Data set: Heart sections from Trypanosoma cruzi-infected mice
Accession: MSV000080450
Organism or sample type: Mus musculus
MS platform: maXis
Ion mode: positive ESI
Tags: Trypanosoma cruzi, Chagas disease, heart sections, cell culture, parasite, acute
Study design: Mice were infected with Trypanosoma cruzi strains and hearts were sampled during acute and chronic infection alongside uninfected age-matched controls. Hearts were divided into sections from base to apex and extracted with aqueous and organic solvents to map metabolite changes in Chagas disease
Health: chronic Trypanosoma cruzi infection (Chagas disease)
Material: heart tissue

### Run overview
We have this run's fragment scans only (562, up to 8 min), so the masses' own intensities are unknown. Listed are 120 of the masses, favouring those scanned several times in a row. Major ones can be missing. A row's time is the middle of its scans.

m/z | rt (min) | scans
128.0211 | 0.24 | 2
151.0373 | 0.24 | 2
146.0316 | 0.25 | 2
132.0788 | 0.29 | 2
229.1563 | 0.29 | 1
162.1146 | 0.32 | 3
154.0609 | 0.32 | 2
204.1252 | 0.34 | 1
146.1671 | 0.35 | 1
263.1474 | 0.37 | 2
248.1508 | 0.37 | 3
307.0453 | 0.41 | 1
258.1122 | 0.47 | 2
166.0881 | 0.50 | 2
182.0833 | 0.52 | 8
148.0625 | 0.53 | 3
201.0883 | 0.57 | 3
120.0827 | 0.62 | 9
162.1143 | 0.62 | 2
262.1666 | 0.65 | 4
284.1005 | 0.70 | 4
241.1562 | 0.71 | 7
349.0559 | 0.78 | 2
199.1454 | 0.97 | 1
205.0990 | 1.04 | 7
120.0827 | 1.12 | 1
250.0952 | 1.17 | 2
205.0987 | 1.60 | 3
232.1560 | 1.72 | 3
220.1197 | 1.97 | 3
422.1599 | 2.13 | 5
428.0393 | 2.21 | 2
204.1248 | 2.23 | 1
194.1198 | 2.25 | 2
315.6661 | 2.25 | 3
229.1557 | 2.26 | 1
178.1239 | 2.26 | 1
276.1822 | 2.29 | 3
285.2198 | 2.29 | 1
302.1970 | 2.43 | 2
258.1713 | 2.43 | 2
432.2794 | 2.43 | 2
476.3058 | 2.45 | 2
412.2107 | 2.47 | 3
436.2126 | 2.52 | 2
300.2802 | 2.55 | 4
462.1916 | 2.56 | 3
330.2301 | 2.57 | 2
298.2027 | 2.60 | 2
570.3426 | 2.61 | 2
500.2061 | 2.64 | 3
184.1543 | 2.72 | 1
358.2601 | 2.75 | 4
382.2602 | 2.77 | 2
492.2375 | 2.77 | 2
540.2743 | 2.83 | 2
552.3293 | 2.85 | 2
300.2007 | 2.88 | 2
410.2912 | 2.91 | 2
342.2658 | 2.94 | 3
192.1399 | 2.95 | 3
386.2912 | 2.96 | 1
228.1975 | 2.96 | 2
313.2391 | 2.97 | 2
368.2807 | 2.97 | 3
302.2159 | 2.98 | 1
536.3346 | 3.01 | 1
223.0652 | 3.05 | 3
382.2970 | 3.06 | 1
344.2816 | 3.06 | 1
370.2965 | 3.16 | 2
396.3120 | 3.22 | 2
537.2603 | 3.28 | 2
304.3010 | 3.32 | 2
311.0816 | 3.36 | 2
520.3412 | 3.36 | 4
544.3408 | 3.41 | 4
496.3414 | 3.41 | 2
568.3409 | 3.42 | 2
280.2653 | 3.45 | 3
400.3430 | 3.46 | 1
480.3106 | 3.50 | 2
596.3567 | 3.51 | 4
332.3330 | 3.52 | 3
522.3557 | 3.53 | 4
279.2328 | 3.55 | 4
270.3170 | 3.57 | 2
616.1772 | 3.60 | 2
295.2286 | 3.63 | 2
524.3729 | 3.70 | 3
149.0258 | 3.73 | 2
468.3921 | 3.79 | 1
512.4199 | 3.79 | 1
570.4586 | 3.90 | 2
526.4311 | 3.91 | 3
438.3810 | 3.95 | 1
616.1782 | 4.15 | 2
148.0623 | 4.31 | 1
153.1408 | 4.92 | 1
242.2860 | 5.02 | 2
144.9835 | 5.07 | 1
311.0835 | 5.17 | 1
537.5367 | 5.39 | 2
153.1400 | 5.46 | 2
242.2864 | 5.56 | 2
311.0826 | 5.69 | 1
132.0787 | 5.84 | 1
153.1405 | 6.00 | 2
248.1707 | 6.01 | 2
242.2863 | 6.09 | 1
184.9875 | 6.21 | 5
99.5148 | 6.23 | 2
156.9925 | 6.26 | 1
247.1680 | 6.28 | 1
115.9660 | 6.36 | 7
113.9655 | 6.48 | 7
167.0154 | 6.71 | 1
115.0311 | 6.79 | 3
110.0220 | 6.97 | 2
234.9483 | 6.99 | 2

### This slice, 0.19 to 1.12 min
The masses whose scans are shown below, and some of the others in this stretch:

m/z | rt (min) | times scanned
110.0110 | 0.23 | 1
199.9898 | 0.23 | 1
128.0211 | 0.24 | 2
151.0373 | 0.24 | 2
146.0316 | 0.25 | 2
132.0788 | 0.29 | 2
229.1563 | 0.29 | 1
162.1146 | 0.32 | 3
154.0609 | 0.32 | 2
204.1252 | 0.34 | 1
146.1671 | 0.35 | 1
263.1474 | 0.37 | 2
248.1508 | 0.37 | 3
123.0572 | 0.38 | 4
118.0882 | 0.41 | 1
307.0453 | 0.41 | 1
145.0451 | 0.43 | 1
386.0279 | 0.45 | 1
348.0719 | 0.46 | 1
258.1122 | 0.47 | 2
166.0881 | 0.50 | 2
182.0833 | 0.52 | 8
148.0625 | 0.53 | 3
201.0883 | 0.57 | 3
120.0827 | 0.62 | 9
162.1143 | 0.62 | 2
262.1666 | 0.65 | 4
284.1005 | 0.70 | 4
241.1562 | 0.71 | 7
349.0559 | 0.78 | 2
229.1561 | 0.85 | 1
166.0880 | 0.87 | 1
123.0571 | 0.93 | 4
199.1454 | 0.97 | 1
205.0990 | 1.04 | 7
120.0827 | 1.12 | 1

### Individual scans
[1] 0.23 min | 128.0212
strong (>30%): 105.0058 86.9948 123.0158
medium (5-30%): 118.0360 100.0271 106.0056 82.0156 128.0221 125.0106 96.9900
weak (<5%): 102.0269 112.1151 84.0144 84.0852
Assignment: Mass differences fit CO to 100.0271, CH2O2 to 82.0156. No formula scored well. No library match.

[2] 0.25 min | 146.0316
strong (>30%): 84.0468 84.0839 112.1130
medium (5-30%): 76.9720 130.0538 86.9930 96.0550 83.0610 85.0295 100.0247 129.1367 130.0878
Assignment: No formula scored well. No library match.

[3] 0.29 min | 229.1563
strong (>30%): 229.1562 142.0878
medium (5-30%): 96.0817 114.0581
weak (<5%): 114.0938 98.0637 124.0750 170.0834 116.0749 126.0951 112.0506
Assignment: Small ions: 142.0878 C7H12NO2+, 96.0817 C6H10N+. Tentative formulas, best first: C11H21N2O3+, score 0.12. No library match.

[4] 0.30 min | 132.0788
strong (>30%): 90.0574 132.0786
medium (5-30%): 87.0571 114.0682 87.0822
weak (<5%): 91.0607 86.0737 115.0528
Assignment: Mass differences fit CH3NO to 87.0571. Small ions: 87.0822 C5H11O+. No formula scored well. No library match.

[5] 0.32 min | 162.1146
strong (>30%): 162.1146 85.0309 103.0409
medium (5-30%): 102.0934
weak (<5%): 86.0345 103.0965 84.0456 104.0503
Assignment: Mass differences fit C3H9N to 103.0409, C2H4O2 to 102.0934. No formula scored well. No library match.

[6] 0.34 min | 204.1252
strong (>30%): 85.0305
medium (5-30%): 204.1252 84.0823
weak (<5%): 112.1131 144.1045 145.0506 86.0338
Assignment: Ion formula C9H18NO4+; adduct and structure open. A better scan would help confirm this. Much of the strong signal is not assigned to this ion.

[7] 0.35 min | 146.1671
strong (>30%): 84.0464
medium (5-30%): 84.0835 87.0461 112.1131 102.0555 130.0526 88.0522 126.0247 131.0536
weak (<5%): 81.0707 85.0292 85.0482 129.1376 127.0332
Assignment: No formula scored well. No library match.

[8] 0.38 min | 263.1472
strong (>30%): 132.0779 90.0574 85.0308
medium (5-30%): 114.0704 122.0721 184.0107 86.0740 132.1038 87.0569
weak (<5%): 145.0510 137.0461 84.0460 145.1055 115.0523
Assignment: Tentative composition C8H19N6O4+. Another ion of the same compound would help confirm this. Much of the strong signal is not assigned to this ion.

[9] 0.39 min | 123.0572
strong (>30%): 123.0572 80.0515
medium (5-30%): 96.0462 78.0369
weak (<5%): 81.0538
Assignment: Tentative composition C4H12O2P+. Possibly formed in the source. Much of the strong signal is not assigned to this ion.

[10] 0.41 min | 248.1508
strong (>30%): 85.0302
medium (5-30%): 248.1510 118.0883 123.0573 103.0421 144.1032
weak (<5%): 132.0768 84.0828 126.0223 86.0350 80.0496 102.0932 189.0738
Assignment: Ion formula C11H22NO5+; adduct and structure open. A better scan would help confirm this. Much of the strong signal is not assigned to this ion.

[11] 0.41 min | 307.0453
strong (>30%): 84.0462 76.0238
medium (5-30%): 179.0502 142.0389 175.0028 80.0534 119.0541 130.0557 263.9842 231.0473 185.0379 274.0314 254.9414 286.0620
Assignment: Mass differences fit C5H8O4 to 175.0028. No formula scored well. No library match.

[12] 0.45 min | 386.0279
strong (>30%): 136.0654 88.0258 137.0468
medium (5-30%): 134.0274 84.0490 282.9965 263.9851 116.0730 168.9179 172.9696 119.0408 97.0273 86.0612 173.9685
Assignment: Small ions: 86.0612 C4H8NO+. No formula scored well. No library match.

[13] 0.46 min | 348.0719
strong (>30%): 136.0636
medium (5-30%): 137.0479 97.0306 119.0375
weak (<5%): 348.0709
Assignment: [M+H]+ of C10H14N5O7P, probably adenosine 5'-monophosphate, Nc1ncnc2c1ncn2C1OC(COP(=O)(O)O)C(O)C1O. Estimated probability 0.81. Class: Purine nucleotides.
Possible structures for C10H14N5O7P [M+H]+ (probability): 81% adenosine 5'-monophosphate, Nc1ncnc2c1ncn2C1OC(COP(=O)(O)O)C(O)C1O; 3% 3'-AMP, Nc1ncnc2c1ncn2C1OC(CO)C(OP(=O)(O)O)C1O; 16% not listed

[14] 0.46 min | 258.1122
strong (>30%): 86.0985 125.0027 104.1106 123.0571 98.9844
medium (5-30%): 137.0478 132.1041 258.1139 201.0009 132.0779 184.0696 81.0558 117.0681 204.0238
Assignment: Tentative composition C8H21NO6P+.

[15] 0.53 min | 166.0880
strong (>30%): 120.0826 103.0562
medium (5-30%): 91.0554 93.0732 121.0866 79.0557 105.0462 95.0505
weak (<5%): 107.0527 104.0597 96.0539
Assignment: Tentative composition C9H12NO2+. A better scan would help confirm this.

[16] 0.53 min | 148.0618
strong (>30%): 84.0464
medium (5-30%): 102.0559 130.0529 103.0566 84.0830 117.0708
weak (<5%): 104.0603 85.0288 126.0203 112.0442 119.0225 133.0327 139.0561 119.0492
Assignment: Tentative composition C5H10NO4+. A better scan would help confirm this. Much of the strong signal is not assigned to this ion.

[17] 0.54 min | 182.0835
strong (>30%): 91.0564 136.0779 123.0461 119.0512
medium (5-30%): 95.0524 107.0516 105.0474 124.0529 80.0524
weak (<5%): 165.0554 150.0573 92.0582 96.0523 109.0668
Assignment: Mass differences fit CH2O2 to 136.0779, C2H5NO2 to 107.0516. Tentative formulas, best first: C6H16NO3S+, score 0.21. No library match.

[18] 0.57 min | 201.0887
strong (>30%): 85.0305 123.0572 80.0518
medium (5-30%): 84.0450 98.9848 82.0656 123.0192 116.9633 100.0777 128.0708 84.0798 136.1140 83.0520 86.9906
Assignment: Tentative composition C8H13N2O4+. A better scan would help confirm this. Much of the strong signal is not assigned to this ion.

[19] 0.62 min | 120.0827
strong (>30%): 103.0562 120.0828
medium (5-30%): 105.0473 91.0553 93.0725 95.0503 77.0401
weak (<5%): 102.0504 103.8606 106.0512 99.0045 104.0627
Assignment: Mass differences fit NH3 to 103.0562, HCN to 93.0725. No formula scored well. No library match.

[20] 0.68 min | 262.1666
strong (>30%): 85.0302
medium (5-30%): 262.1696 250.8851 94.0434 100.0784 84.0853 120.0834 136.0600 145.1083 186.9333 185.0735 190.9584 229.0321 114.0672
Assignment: Tentative composition C12H24NO5+. A better scan would help confirm this. Much of the strong signal is not assigned to this ion.

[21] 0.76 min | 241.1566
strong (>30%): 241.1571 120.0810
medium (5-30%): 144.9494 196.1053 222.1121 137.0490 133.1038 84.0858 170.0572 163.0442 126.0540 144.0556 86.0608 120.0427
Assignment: Tentative composition C12H21N2O3+. A better scan would help confirm this.

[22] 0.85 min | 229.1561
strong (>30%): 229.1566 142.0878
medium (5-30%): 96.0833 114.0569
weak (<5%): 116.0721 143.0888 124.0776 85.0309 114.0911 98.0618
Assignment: Ion C11H21N2O3+, likely [M+H]+ of C11H20N2O3; structure open. A better scan would help confirm this. Estimated probability 0.76.
Peak formulas, by exact mass: m/z 116.0721 C5H10NO2+; m/z 142.0878 C7H12NO2+ (C4H9NO lost); m/z 229.1566 C11H21N2O3+ precursor

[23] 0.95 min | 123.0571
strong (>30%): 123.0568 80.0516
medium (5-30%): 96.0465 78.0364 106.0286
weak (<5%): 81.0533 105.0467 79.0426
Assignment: Mass differences fit HCN to 96.0465, HNCO to 80.0516, CH3NO to 78.0364. No formula scored well. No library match.

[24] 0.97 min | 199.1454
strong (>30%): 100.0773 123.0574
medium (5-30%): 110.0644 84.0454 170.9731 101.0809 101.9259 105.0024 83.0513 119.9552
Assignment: Tentative composition C10H19N2O2+. A better scan would help confirm this. Estimated probability 0.76.
Peak formulas, by exact mass: m/z 84.0454 C4H6NO+; m/z 100.0773 C5H10NO+ (C5H9NO lost)

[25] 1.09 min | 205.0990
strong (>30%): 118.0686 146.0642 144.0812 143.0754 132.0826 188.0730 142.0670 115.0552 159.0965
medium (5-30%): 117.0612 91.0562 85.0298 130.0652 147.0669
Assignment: Ion formula C11H13N2O2+; adduct and structure open. A better scan would help confirm this. Much of the strong signal is not assigned to this ion.

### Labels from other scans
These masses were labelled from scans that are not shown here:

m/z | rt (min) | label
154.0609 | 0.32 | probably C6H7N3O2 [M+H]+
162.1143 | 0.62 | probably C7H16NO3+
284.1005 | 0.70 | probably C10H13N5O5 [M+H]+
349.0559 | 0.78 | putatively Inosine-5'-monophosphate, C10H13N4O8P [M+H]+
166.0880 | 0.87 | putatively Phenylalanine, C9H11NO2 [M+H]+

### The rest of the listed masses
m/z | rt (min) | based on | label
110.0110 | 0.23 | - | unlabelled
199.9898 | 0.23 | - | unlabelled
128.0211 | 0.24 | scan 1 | unlabelled
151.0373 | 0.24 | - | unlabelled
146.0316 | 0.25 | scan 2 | unlabelled
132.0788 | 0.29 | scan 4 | unlabelled
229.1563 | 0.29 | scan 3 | unlabelled
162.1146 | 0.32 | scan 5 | unlabelled
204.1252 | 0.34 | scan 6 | probably C9H18NO4+ (the spectrum may be mixed)
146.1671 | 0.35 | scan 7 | unlabelled
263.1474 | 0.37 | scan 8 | tentatively C8H19N6O4+ (the spectrum may be mixed)
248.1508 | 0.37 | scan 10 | probably C11H22NO5+ (the spectrum may be mixed)
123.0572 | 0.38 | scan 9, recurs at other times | tentatively C4H12O2P+ (the spectrum may be mixed) (perhaps background, or a peak's tail)
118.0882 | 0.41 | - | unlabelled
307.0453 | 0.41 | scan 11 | unlabelled
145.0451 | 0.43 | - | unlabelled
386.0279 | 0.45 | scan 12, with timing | probably [M+K]+ of the molecule that gives 348.0719 (likely adenosine 5'-monophosphate)
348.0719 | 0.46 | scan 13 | likely adenosine 5'-monophosphate, C10H14N5O7P [M+H]+
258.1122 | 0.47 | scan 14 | tentatively C8H21NO6P+
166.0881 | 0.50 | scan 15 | tentatively C9H12NO2+
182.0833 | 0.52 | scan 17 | unlabelled
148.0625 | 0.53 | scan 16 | tentatively C5H10NO4+ (the spectrum may be mixed)
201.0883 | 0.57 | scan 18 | tentatively C8H13N2O4+ (the spectrum may be mixed)
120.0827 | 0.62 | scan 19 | unlabelled
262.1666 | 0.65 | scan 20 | tentatively C12H24NO5+ (the spectrum may be mixed)
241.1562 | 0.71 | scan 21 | tentatively C12H21N2O3+
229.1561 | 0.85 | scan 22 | probably C11H20N2O3 [M+H]+
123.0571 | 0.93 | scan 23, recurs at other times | unlabelled (perhaps background, or a peak's tail)
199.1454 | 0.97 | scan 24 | tentatively C10H19N2O2+
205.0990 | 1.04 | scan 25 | probably C11H13N2O2+ (the spectrum may be mixed)
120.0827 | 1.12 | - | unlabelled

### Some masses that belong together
- At 0.46 min, 2 masses probably come from one molecule, likely adenosine 5'-monophosphate (C10H14N5O7P): 348.0719 [M+H]+ and 386.0279 [M+K]+.